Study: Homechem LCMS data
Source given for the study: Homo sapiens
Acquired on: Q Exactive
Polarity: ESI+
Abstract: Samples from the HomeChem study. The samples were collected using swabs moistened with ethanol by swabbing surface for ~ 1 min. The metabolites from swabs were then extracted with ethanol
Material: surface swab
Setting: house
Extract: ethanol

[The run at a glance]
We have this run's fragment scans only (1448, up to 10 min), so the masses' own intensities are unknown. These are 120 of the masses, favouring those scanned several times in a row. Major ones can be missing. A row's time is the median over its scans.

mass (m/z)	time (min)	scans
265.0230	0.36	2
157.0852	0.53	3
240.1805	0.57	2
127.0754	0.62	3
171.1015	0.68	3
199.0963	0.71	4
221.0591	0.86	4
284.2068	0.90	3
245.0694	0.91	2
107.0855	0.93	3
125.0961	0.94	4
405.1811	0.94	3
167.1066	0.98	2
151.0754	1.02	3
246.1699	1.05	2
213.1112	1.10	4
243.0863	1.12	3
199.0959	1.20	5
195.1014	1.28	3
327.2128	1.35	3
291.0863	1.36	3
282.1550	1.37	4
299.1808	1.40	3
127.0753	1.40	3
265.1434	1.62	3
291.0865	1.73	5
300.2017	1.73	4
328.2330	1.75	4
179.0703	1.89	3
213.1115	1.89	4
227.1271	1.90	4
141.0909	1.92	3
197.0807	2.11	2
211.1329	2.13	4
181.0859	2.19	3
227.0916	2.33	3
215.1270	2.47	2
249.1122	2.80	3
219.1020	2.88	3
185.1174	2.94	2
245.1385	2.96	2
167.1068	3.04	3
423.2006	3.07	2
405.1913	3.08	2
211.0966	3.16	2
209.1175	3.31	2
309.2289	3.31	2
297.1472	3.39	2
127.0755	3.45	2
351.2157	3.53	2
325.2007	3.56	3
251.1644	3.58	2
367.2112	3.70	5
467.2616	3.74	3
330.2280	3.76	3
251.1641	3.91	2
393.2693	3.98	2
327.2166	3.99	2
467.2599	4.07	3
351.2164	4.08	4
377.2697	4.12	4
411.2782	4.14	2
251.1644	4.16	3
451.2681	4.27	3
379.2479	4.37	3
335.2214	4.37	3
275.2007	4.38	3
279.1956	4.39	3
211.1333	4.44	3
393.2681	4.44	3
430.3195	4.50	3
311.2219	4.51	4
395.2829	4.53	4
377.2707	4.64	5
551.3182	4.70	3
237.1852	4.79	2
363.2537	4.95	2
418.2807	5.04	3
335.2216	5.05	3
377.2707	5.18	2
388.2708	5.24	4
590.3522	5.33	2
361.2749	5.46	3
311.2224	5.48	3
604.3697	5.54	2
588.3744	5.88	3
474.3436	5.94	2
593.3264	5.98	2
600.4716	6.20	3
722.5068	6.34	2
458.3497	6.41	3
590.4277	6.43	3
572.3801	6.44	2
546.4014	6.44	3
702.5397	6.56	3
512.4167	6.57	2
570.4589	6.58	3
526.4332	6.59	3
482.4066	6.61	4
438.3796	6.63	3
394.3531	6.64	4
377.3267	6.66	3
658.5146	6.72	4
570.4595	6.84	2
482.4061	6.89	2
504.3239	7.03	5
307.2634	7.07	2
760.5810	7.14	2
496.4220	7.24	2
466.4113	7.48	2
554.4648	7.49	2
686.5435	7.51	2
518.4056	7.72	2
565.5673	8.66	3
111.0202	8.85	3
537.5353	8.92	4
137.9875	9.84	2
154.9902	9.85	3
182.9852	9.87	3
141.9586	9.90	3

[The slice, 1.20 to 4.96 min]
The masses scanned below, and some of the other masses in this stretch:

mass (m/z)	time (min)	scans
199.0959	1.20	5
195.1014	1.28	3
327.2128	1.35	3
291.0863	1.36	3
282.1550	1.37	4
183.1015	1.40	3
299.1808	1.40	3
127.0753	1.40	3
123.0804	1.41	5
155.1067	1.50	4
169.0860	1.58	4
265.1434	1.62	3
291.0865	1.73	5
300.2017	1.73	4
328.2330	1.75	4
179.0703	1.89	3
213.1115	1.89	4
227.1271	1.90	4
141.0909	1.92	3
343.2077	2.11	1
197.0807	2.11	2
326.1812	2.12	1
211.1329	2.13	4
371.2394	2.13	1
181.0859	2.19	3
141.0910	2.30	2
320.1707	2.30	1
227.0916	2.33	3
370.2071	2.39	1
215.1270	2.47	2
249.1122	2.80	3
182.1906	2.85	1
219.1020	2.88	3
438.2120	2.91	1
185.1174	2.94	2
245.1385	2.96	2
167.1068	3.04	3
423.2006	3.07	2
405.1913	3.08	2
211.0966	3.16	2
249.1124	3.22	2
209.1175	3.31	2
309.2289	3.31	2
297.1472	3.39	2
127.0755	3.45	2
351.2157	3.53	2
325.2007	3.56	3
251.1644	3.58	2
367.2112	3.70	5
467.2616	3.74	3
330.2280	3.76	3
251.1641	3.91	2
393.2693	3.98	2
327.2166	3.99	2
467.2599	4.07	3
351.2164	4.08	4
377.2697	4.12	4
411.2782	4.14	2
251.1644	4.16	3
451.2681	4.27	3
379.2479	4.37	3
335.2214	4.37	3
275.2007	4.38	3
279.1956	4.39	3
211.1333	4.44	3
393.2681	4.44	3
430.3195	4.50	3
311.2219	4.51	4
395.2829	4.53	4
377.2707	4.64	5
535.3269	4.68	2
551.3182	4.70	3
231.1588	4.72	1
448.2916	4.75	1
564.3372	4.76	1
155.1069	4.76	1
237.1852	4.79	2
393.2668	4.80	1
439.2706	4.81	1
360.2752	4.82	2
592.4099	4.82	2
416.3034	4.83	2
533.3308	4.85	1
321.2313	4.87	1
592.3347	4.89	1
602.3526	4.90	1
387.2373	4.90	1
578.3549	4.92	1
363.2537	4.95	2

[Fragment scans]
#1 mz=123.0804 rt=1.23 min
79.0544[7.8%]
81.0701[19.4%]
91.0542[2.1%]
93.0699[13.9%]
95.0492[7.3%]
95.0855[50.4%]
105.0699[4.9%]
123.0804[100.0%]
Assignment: Ion formula C8H11O+; adduct and structure open.
Fragment ions: 123.0804 precursor; 105.0699 C8H9+ (H2O lost); 95.0855 C7H11+ (CO lost); 95.0492 C6H7O+ (C2H4 lost); 93.0699 C7H9+ (CH2O lost); 91.0542 C7H7+ (CH4O lost); 81.0701 C6H9+ (C2H2O lost); 79.0544 C6H7+ (C2H4O lost)

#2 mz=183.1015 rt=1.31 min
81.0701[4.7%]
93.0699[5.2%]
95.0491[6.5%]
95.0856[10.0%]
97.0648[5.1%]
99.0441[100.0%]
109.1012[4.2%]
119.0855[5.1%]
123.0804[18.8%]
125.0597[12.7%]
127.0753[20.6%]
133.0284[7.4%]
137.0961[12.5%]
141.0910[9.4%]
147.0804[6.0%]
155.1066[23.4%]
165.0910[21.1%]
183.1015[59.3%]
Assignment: Ion formula C10H15O3+; adduct and structure open.
Fragment ions: 183.1015 precursor; 165.0910 C10H13O2+ (H2O lost); 155.1066 C9H15O2+ (CO lost); 147.0804 C10H11O+ (2 H2O lost); 141.0910 C8H13O2+ (C2H2O lost); 137.0961 C9H13O+ (CH2O2 lost); 127.0753 C7H11O2+ (C3H4O lost); 125.0597 C7H9O2+ (C3H6O lost); 123.0804 C8H11O+ (C2H4O2 lost); 119.0855 C9H11+ (CH2O2 + H2O lost); 109.1012 C8H13+ (C2H2O3 lost); 99.0441 C5H7O2+ (C5H8O lost); 97.0648 C6H9O+ (C4H6O2 lost); 95.0856 C7H11+ (C3H4O3 lost); 95.0491 C6H7O+ (C4H8O2 lost); 93.0699 C7H9+ (C3H6O3 lost); 81.0701 C6H9+

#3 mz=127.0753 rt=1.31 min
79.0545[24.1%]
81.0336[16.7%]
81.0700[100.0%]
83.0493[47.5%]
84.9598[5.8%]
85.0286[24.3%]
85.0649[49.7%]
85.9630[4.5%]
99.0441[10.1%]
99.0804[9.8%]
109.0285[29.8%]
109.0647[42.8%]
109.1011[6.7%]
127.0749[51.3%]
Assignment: Ion formula C7H11O2+; adduct and structure open.
Fragment ions: 127.0749 precursor; 109.0647 C7H9O+ (H2O lost); 99.0804 C6H11O+ (CO lost); 99.0441 C5H7O2+ (C2H4 lost); 85.0649 C5H9O+ (C2H2O lost); 85.0286 C4H5O2+ (C3H6 lost); 83.0493 C5H7O+ (C2H4O lost); 81.0700 C6H9+ (CH2O2 lost); 81.0336 C5H5O+ (C2H6O lost); 79.0545 C6H7+ (CH4O2 lost)

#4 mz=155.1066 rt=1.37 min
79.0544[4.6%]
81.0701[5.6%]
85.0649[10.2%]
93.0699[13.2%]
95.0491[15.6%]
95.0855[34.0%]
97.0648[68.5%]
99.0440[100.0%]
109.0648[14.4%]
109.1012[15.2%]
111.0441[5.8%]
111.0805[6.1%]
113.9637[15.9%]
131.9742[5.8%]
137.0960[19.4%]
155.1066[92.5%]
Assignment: Ion formula C9H15O2+; adduct and structure open.
Fragment ions: 155.1066 precursor; 137.0960 C9H13O+ (H2O lost); 111.0805 C7H11O+ (C2H4O lost); 111.0441 C6H7O2+ (C3H8 lost); 109.1012 C8H13+ (CH2O2 lost); 109.0648 C7H9O+ (C2H6O lost); 99.0440 C5H7O2+ (C4H8 lost); 97.0648 C6H9O+ (C3H6O lost); 95.0855 C7H11+ (C2H4O2 lost); 95.0491 C6H7O+ (C3H8O lost); 93.0699 C7H9+ (C2H6O2 lost); 85.0649 C5H9O+ (C4H6O lost); 81.0701 C6H9+ (C3H6O2 lost); 79.0544 C6H7+ (C3H8O2 lost)

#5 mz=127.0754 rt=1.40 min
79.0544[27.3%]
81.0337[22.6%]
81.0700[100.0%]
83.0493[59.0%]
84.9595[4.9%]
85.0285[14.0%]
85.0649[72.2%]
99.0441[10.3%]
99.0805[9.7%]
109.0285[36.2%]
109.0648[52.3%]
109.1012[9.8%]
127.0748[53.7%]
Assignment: Ion formula C7H11O2+; adduct and structure open.
Fragment ions: 127.0748 precursor; 109.0648 C7H9O+ (H2O lost); 99.0805 C6H11O+ (CO lost); 99.0441 C5H7O2+ (C2H4 lost); 85.0649 C5H9O+ (C2H2O lost); 85.0285 C4H5O2+ (C3H6 lost); 83.0493 C5H7O+ (C2H4O lost); 81.0700 C6H9+ (CH2O2 lost); 81.0337 C5H5O+ (C2H6O lost); 79.0544 C6H7+ (CH4O2 lost)

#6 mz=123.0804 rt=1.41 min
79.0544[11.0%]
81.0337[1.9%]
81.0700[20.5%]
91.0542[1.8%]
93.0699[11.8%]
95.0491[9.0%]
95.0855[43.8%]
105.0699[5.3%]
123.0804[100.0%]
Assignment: Ion formula C8H11O+; adduct and structure open.
Fragment ions: 123.0804 precursor; 105.0699 C8H9+ (H2O lost); 95.0855 C7H11+ (CO lost); 95.0491 C6H7O+ (C2H4 lost); 93.0699 C7H9+ (CH2O lost); 91.0542 C7H7+ (CH4O lost); 81.0700 C6H9+ (C2H2O lost); 81.0337 C5H5O+ (C3H6 lost); 79.0544 C6H7+ (C2H4O lost)

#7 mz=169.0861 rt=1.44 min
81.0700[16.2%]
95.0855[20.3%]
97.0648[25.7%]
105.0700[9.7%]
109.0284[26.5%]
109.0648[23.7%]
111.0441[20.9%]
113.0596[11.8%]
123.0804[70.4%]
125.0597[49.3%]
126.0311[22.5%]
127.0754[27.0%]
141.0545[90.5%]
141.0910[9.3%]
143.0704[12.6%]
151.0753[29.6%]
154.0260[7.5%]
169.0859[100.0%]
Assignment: C9H13O3+; most likely C9H12O3 as [M+H]+. No structure assigned.
Chance of each structure for C9H12O3 [M+H]+: Epoxyoxophorone, CC1(C)CC(=O)C2OC2(C)C1=O: 0.17; 1-(2-oxocyclohexyl)propane-1,2-dione, CC(=O)C(=O)C1CCCCC1=O: 0.05; not listed: 0.78
Fragment ions: 169.0859 precursor; 151.0753 C9H11O2+ (H2O lost); 143.0704 C7H11O3+ (C2H2 lost); 141.0910 C8H13O2+ (CO lost); 141.0545 C7H9O3+ (C2H4 lost); 127.0754 C7H11O2+ (C2H2O lost); 126.0311 C6H6O3+•; 125.0597 C7H9O2+ (C2H4O lost); 123.0804 C8H11O+ (CH2O2 lost); 113.0596 C6H9O2+ (C3H4O lost); 111.0441 C6H7O2+ (C3H6O lost); 109.0648 C7H9O+ (C2H4O2 lost); 109.0284 C6H5O2+ (C3H8O lost); 105.0700 C8H9+ (CH2O2 + H2O lost); 97.0648 C6H9O+ (C3H4O2 lost); 95.0855 C7H11+ (C2H2O3 lost); 81.0700 C6H9+ (C3H4O3 lost)

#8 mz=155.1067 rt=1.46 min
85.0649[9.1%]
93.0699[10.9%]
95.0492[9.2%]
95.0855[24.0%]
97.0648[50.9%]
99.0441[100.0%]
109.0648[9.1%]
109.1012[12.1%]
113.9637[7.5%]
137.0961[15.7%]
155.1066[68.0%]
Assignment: Ion formula C9H15O2+; adduct and structure open.
Fragment ions: 155.1066 precursor; 137.0961 C9H13O+ (H2O lost); 109.1012 C8H13+ (CH2O2 lost); 109.0648 C7H9O+ (C2H6O lost); 99.0441 C5H7O2+ (C4H8 lost); 97.0648 C6H9O+ (C3H6O lost); 95.0855 C7H11+ (C2H4O2 lost); 95.0492 C6H7O+ (C3H8O lost); 93.0699 C7H9+ (C2H6O2 lost); 85.0649 C5H9O+ (C4H6O lost)

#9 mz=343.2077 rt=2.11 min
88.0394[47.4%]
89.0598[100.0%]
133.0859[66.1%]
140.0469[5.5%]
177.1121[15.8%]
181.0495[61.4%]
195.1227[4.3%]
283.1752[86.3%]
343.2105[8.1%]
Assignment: Tentatively NC(=O)OCCOCCOCCOCCOCCOCCO (C13H27NO8, [M+NH4]+).
Chance of each structure for C13H27NO8 [M+NH4]+: NC(=O)OCCOCCOCCOCCOCCOCCO: 0.60; not listed: 0.40
Fragment ions: 343.2105 precursor; 283.1752 C12H27O7+ (CH4N2O lost); 195.1227 C8H19O5+; 181.0495 C9H9O4+; 177.1121 C8H17O4+; 133.0859 C6H13O3+; 89.0598 C4H9O2+; 88.0394 C3H6NO2+

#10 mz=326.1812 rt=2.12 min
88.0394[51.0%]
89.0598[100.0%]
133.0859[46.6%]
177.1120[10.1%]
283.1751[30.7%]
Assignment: Comes out with scan 9, and together they fit one molecule, C13H27NO8, as [M+NH4]+ there and [M+H]+ here. So this ion is probably C13H28NO8+.
Fragment ions: 283.1751 C12H27O7+ (HNCO lost); 177.1120 C8H17O4+; 133.0859 C6H13O3+; 89.0598 C4H9O2+; 88.0394 C3H6NO2+

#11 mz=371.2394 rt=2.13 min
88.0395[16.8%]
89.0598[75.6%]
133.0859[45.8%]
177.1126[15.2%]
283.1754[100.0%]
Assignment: C15H35N2O8+; most likely C15H31NO8 as [M+NH4]+. No structure assigned.
Chance of each structure for C15H31NO8 [M+NH4]+: CC(N)C(=O)OCCOCCOCCOCCOCCOCCO (in silico): 0.07; CCNC(=O)OCCOCCOCCOCCOCCOCCO (in silico): 0.06; not listed: 0.87
Fragment ions: 283.1754 C12H27O7+ (C3H8N2O lost); 177.1126 C8H17O4+; 133.0859 C6H13O3+; 89.0598 C4H9O2+; 88.0395 C3H6NO2+

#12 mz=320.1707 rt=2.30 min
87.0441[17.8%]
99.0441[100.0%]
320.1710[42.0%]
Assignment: Ion formula probably C14H26NO7+.
Fragment ions: 320.1710 precursor; 99.0441 C5H7O2+; 87.0441 C4H7O2+

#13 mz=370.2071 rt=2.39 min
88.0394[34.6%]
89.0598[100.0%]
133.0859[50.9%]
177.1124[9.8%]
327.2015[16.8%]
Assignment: Ion formula probably C15H32NO9+.
Fragment ions: 327.2015 C14H31O8+ (HNCO lost); 177.1124 C8H17O4+; 133.0859 C6H13O3+; 89.0598 C4H9O2+; 88.0394 C3H6NO2+

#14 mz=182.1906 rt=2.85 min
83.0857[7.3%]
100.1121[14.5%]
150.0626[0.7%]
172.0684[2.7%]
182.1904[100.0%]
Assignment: Ion formula C12H24N+; adduct and structure open.
Fragment ions: 182.1904 precursor; 100.1121 C6H14N+ (C6H10 lost); 83.0857 C6H11+ (C6H13N lost)

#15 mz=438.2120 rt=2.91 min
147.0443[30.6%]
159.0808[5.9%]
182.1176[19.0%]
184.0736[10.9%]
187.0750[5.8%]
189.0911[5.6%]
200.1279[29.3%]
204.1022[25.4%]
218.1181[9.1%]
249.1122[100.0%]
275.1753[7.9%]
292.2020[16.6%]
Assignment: Ion formula C22H32NO8+; adduct and structure open.
Fragment ions: 249.1122 C14H17O4+; 218.1181 C13H16NO2+; 204.1022 C12H14NO2+; 200.1279 C10H18NO3+; 189.0911 C12H13O2+; 187.0750 C12H11O2+; 182.1176 C10H16NO2+; 159.0808 C11H11O+; 147.0443 C9H7O2+

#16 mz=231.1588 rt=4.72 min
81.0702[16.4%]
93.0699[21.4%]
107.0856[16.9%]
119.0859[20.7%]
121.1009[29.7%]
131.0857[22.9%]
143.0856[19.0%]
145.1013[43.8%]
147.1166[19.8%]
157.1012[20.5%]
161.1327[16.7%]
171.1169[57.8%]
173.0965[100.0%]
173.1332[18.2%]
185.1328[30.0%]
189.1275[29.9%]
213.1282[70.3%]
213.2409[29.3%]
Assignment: Ion formula probably C12H23O4+. This scan alone may not settle the call.

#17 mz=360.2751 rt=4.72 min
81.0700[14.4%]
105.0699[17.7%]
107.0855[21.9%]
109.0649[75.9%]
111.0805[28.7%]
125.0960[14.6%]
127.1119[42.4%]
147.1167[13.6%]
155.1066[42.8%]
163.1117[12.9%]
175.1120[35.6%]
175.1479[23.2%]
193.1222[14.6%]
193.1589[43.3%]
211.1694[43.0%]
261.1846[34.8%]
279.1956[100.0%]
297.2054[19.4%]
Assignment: Candidate ion formulas, none certain: C19H38NO5+, score 0.88. Assuming C19H38NO5+: fragments: 297.2054 C17H29O4+, 279.1956 C17H27O3+, 261.1846 C17H25O2+, 211.1694 C13H23O2+, 193.1589 C13H21O+, 193.1222 C12H17O2+, 175.1479 C13H19+, 175.1120 C12H15O+, 163.1117 C11H15O+, 155.1066 C9H15O2+, 147.1167 C11H15+, 127.1119 C8H15O+, 125.0960 C8H13O+, 111.0805 C7H11O+, 109.0649 C7H9O+, 107.0855 C8H11+, 105.0699 C8H9+, 81.0700 C6H9+. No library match.

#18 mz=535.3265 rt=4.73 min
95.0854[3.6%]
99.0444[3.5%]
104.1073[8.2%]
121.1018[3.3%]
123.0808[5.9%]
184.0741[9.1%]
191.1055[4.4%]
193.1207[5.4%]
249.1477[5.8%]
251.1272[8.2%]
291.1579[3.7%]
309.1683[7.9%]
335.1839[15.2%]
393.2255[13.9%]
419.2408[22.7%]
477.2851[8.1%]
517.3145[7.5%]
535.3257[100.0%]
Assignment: Neutral losses: H2O to 517.3145. Low-mass fragments fit 123.0808 C8H11O+, 121.1018 C9H13+, 104.1073 C5H14NO+, 99.0444 C5H7O2+, 95.0854 C7H11+. Possible markers: 104.1073 (choline). No formula scored well. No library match.

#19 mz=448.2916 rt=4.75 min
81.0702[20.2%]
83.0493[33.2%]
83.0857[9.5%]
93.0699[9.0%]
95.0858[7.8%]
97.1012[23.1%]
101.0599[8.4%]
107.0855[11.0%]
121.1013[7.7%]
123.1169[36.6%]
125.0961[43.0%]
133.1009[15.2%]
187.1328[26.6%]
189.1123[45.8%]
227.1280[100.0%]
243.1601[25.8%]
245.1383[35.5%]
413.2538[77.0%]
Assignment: Ion formula probably C22H42NO8+.
Fragment ions: 413.2538 C22H37O7+ (H2O + NH3 lost); 245.1383 C12H21O5+; 243.1601 C13H23O4+; 227.1280 C12H19O4+; 189.1123 C9H17O4+; 187.1328 C10H19O3+; 133.1009 C10H13+; 125.0961 C8H13O+; 123.1169 C9H15+; 121.1013 C9H13+; 107.0855 C8H11+; 101.0599 C5H9O2+; 97.1012 C7H13+; 95.0858 C7H11+; 93.0699 C7H9+; 83.0857 C6H11+; 83.0493 C5H7O+; 81.0702 C6H9+

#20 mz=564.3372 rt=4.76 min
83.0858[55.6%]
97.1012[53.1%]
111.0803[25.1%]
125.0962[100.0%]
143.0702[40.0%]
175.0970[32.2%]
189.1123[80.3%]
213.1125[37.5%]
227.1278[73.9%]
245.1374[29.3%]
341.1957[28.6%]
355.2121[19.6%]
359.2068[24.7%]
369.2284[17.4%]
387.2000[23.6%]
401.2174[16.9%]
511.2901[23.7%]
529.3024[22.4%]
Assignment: Ion formula probably C27H50NO11+.
Fragment ions: 529.3024 C27H45O10+ (H2O + NH3 lost); 511.2901 C27H43O9+ (2 H2O + NH3 lost); 401.2174 C20H33O8+; 387.2000 C19H31O8+; 369.2284 C20H33O6+; 359.2068 C18H31O7+; 355.2121 C19H31O6+; 341.1957 C18H29O6+; 245.1374 C12H21O5+; 227.1278 C12H19O4+; 213.1125 C11H17O4+; 189.1123 C9H17O4+; 175.0970 C8H15O4+; 143.0702 C7H11O3+; 125.0962 C8H13O+; 111.0803 C7H11O+; 97.1012 C7H13+; 83.0858 C6H11+

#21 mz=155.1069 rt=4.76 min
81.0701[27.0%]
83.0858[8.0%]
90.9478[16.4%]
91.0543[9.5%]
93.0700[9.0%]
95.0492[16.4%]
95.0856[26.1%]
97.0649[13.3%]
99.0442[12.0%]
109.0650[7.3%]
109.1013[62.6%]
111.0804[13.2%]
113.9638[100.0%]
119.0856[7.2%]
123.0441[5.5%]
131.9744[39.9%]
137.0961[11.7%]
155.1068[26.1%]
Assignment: C9H15O2+; most likely C9H14O2 as [M+H]+. No structure assigned.
Fragment ions: 155.1068 precursor; 137.0961 C9H13O+ (H2O lost); 119.0856 C9H11+ (2 H2O lost); 111.0804 C7H11O+ (C2H4O lost); 109.1013 C8H13+ (CH2O2 lost); 109.0650 C7H9O+ (C2H6O lost); 99.0442 C5H7O2+ (C4H8 lost); 97.0649 C6H9O+ (C3H6O lost); 95.0856 C7H11+ (C2H4O2 lost); 95.0492 C6H7O+ (C3H8O lost); 93.0700 C7H9+ (C2H6O2 lost); 91.0543 C7H7+; 83.0858 C6H11+ (C3H4O2 lost); 81.0701 C6H9+ (C3H6O2 lost)

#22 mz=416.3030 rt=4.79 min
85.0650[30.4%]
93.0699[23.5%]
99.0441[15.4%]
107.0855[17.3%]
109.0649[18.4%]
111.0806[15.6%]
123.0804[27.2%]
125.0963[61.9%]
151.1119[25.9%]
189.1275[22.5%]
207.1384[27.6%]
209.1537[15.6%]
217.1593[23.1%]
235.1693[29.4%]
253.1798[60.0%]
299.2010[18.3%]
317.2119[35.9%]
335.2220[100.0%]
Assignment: Low-mass fragments fit 151.1119 C10H15O+, 125.0963 C8H13O+, 123.0804 C8H11O+, 111.0806 C7H11O+, 109.0649 C7H9O+, 107.0855 C8H11+, 99.0441 C5H7O2+, 93.0699 C7H9+, 85.0650 C5H9O+. No formula scored well. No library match.

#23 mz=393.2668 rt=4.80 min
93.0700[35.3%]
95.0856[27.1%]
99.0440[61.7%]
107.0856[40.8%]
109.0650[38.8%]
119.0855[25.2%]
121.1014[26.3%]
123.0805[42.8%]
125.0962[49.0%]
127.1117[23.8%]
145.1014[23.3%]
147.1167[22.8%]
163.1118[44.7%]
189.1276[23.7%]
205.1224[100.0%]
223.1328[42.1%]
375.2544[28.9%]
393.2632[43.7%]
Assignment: Ion formula probably C23H37O5+.
Fragment ions: 393.2632 precursor; 375.2544 C23H35O4+ (H2O lost); 223.1328 C13H19O3+; 205.1224 C13H17O2+; 189.1276 C13H17O+; 163.1118 C11H15O+; 147.1167 C11H15+; 145.1014 C11H13+; 127.1117 C8H15O+; 125.0962 C8H13O+; 123.0805 C8H11O+; 121.1014 C9H13+; 119.0855 C9H11+; 109.0650 C7H9O+; 107.0856 C8H11+; 99.0440 C5H7O2+; 95.0856 C7H11+; 93.0700 C7H9+

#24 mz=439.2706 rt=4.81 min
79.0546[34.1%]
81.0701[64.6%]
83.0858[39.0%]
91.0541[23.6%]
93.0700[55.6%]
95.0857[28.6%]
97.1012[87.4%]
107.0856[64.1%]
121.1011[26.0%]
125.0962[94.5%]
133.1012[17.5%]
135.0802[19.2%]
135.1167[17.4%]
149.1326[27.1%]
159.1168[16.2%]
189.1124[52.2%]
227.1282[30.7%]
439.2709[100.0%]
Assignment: Ion formula probably C24H39O7+.
Fragment ions: 439.2709 precursor; 227.1282 C12H19O4+; 189.1124 C9H17O4+; 159.1168 C12H15+; 149.1326 C11H17+; 135.1167 C10H15+; 135.0802 C9H11O+; 133.1012 C10H13+; 125.0962 C8H13O+; 121.1011 C9H13+; 107.0856 C8H11+; 97.1012 C7H13+; 95.0857 C7H11+; 93.0700 C7H9+; 91.0541 C7H7+; 83.0858 C6H11+; 81.0701 C6H9+; 79.0546 C6H7+

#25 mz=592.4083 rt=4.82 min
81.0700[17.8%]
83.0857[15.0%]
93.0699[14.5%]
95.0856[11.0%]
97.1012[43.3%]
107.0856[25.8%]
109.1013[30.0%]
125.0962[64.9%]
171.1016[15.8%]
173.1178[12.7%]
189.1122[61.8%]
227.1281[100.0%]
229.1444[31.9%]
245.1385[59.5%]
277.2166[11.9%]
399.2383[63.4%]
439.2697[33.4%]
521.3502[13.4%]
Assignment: Low-mass fragments fit 173.1178 C9H17O3+, 171.1016 C9H15O3+, 125.0962 C8H13O+, 109.1013 C8H13+, 107.0856 C8H11+, 97.1012 C7H13+, 95.0856 C7H11+, 93.0699 C7H9+, 83.0857 C6H11+, 81.0700 C6H9+. No formula scored well. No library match.

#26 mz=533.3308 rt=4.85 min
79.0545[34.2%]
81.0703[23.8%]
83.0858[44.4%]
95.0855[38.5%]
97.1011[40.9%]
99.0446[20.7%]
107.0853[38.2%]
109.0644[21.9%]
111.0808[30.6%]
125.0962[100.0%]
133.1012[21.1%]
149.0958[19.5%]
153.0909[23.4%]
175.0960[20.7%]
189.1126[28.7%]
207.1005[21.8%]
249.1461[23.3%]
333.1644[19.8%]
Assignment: Ion formula probably C27H49O10+.
Fragment ions: 189.1126 C9H17O4+; 175.0960 C8H15O4+; 153.0909 C9H13O2+; 149.0958 C10H13O+; 133.1012 C10H13+; 125.0962 C8H13O+; 111.0808 C7H11O+; 109.0644 C7H9O+; 107.0853 C8H11+; 99.0446 C5H7O2+; 97.1011 C7H13+; 95.0855 C7H11+; 83.0858 C6H11+; 81.0703 C6H9+; 79.0545 C6H7+

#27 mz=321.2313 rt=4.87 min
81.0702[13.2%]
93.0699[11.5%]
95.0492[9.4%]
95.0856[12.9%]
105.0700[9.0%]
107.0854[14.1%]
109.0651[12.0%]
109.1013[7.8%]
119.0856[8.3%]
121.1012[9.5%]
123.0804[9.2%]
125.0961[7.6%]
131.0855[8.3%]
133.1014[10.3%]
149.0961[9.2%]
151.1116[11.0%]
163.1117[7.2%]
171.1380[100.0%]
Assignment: Low-mass fragments fit 171.1380 C10H19O2+, 133.1014 C10H13+, 131.0855 C10H11+, 121.1012 C9H13+, 119.0856 C9H11+, 109.1013 C8H13+, 109.0651 C7H9O+, 107.0854 C8H11+, 105.0700 C8H9+, 95.0856 C7H11+, 95.0492 C6H7O+, 93.0699 C7H9+, 81.0702 C6H9+. No formula scored well. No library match.

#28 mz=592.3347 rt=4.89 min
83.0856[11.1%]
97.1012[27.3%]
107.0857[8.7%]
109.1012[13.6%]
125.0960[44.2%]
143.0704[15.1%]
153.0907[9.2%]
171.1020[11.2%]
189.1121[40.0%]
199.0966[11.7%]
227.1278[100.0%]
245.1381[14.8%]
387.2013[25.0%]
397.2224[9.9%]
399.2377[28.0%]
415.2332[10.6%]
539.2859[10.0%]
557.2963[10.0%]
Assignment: Ion formula probably C28H50NO12+.
Fragment ions: 557.2963 C28H45O11+ (H2O + NH3 lost); 539.2859 C28H43O10+ (2 H2O + NH3 lost); 415.2332 C21H35O8+; 399.2377 C21H35O7+; 397.2224 C21H33O7+; 387.2013 C19H31O8+; 245.1381 C12H21O5+; 227.1278 C12H19O4+; 199.0966 C10H15O4+; 189.1121 C9H17O4+; 171.1020 C9H15O3+; 153.0907 C9H13O2+; 143.0704 C7H11O3+; 125.0960 C8H13O+; 109.1012 C8H13+; 107.0857 C8H11+; 97.1012 C7H13+; 83.0856 C6H11+

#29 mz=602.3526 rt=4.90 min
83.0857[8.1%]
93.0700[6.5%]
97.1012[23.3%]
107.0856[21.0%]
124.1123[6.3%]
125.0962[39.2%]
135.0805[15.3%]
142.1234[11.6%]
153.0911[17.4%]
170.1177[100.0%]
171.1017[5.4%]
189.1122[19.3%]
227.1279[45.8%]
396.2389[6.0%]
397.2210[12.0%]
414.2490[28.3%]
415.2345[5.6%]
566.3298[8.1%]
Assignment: Ion formula probably C30H52NO11+.
Fragment ions: 415.2345 C21H35O8+; 414.2490 C21H36NO7+; 397.2210 C21H33O7+; 396.2389 C21H34NO6+; 227.1279 C12H19O4+; 189.1122 C9H17O4+; 171.1017 C9H15O3+; 170.1177 C9H16NO2+; 153.0911 C9H13O2+; 142.1234 C8H16NO+; 135.0805 C9H11O+; 125.0962 C8H13O+; 124.1123 C8H14N+; 107.0856 C8H11+; 97.1012 C7H13+; 93.0700 C7H9+; 83.0857 C6H11+

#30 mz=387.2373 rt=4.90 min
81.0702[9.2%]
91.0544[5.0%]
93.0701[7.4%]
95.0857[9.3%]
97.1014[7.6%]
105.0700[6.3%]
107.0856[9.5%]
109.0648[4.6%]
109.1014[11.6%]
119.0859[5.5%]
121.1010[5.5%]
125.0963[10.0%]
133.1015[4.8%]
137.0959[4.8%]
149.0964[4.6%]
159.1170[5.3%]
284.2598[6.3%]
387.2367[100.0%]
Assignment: Ion formula probably C20H35O7+. This scan alone may not settle the call.
Fragment ions: 387.2367 precursor; 159.1170 C12H15+; 149.0964 C10H13O+; 137.0959 C9H13O+; 133.1015 C10H13+; 125.0963 C8H13O+; 121.1010 C9H13+; 119.0859 C9H11+; 109.1014 C8H13+; 109.0648 C7H9O+; 107.0856 C8H11+; 105.0700 C8H9+; 97.1014 C7H13+; 95.0857 C7H11+; 93.0701 C7H9+; 91.0544 C7H7+; 81.0702 C6H9+

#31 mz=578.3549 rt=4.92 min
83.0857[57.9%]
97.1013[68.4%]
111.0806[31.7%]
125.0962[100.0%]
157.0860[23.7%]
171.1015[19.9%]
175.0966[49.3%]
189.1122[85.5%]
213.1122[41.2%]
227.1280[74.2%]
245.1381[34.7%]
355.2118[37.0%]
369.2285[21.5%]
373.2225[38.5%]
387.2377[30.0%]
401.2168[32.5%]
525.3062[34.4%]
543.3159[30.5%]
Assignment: Ion formula probably C28H52NO11+.
Fragment ions: 543.3159 C28H47O10+ (H2O + NH3 lost); 525.3062 C28H45O9+ (2 H2O + NH3 lost); 401.2168 C20H33O8+; 387.2377 C20H35O7+; 373.2225 C19H33O7+; 369.2285 C20H33O6+; 355.2118 C19H31O6+; 245.1381 C12H21O5+; 227.1280 C12H19O4+; 213.1122 C11H17O4+; 189.1122 C9H17O4+; 175.0966 C8H15O4+; 171.1015 C9H15O3+; 157.0860 C8H13O3+; 125.0962 C8H13O+; 111.0806 C7H11O+; 97.1013 C7H13+; 83.0857 C6H11+

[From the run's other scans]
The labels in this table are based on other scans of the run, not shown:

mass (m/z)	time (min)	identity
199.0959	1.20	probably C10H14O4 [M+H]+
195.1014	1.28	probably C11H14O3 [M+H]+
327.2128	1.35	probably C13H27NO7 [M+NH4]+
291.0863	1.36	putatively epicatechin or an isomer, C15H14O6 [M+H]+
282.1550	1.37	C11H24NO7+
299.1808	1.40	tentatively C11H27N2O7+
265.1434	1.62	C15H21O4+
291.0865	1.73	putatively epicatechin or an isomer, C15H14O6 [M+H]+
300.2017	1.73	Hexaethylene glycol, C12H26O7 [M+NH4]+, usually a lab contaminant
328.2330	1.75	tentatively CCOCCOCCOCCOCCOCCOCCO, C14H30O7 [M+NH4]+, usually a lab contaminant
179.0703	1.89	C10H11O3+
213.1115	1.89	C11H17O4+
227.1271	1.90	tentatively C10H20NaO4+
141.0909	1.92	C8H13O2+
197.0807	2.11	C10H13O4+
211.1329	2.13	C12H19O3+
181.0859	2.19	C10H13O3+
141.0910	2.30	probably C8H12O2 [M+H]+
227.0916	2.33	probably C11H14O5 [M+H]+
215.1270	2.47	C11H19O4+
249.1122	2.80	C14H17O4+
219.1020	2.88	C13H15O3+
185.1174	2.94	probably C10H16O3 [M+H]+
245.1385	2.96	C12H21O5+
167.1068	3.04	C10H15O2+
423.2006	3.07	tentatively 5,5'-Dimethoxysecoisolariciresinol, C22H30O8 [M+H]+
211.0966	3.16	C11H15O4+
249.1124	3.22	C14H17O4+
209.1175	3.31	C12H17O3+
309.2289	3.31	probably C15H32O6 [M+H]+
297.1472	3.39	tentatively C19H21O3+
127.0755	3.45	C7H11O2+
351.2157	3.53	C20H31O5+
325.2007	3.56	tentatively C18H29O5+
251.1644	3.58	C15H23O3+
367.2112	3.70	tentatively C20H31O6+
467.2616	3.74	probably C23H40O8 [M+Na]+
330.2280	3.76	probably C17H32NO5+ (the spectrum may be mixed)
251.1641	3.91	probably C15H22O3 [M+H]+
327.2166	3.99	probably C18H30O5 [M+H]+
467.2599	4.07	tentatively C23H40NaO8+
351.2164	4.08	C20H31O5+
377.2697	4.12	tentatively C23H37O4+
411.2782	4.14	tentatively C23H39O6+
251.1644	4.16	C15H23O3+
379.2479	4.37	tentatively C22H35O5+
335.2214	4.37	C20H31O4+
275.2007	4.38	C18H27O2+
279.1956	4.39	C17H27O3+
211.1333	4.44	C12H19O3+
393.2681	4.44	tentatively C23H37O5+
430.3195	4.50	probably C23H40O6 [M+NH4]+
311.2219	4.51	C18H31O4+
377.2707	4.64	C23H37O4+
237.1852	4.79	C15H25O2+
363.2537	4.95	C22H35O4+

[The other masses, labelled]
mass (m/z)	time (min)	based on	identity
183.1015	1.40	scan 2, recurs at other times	C10H15O3+ (perhaps background, or a peak's tail)
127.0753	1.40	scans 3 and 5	C7H11O2+
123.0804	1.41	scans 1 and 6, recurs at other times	C8H11O+ (perhaps background, or a peak's tail)
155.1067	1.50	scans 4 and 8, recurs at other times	C9H15O2+ (perhaps background, or a peak's tail)
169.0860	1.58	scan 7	probably C9H12O3 [M+H]+
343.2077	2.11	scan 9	tentatively NC(=O)OCCOCCOCCOCCOCCOCCO, C13H27NO8 [M+NH4]+, usually a lab contaminant
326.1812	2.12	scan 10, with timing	probably [M+H]+ of the molecule that gives 343.2077 (tentatively NC(=O)OCCOCCOCCOCCOCCOCCO), usually a lab contaminant
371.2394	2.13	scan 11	probably C15H31NO8 [M+NH4]+
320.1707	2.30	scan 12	tentatively C14H26NO7+
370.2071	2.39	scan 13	tentatively C15H32NO9+
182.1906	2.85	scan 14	C12H24N+
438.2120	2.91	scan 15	C22H32NO8+
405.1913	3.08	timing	probably [M+H-H2O]+ of the molecule that gives 423.2006 (tentatively 5,5'-Dimethoxysecoisolariciresinol)
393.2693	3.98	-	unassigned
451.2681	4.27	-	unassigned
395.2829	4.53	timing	probably [M+H-H2O]+ of the molecule that gives 430.3195 (C23H40O6)
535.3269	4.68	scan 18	unassigned
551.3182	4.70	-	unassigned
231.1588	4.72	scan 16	tentatively C12H23O4+
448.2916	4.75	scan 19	tentatively C22H42NO8+
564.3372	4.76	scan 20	tentatively C27H50NO11+
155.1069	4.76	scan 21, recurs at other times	probably C9H14O2 [M+H]+ (perhaps background, or a peak's tail)
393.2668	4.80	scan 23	tentatively C23H37O5+
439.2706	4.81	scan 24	tentatively C24H39O7+
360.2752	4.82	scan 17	unassigned
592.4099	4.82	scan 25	unassigned
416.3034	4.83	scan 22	unassigned
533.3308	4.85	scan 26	tentatively C27H49O10+
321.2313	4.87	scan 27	unassigned
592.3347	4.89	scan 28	tentatively C28H50NO12+
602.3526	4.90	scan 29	tentatively C30H52NO11+
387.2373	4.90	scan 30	tentatively C20H35O7+
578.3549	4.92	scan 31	tentatively C28H52NO11+

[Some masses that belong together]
- At 2.11 min, 2 masses probably come from one molecule, tentatively NC(=O)OCCOCCOCCOCCOCCOCCO (C13H27NO8), usually a lab contaminant: 343.2077 [M+NH4]+ and 326.1812 [M+H]+.
- At 3.07 min, 2 masses probably come from one molecule, tentatively 5,5'-Dimethoxysecoisolariciresinol (C22H30O8): 423.2006 [M+H]+ and 405.1913 [M+H-H2O]+.
- At 4.50 min, 2 masses probably come from one molecule, C23H40O6: 430.3195 [M+NH4]+ and 395.2829 [M+H-H2O]+.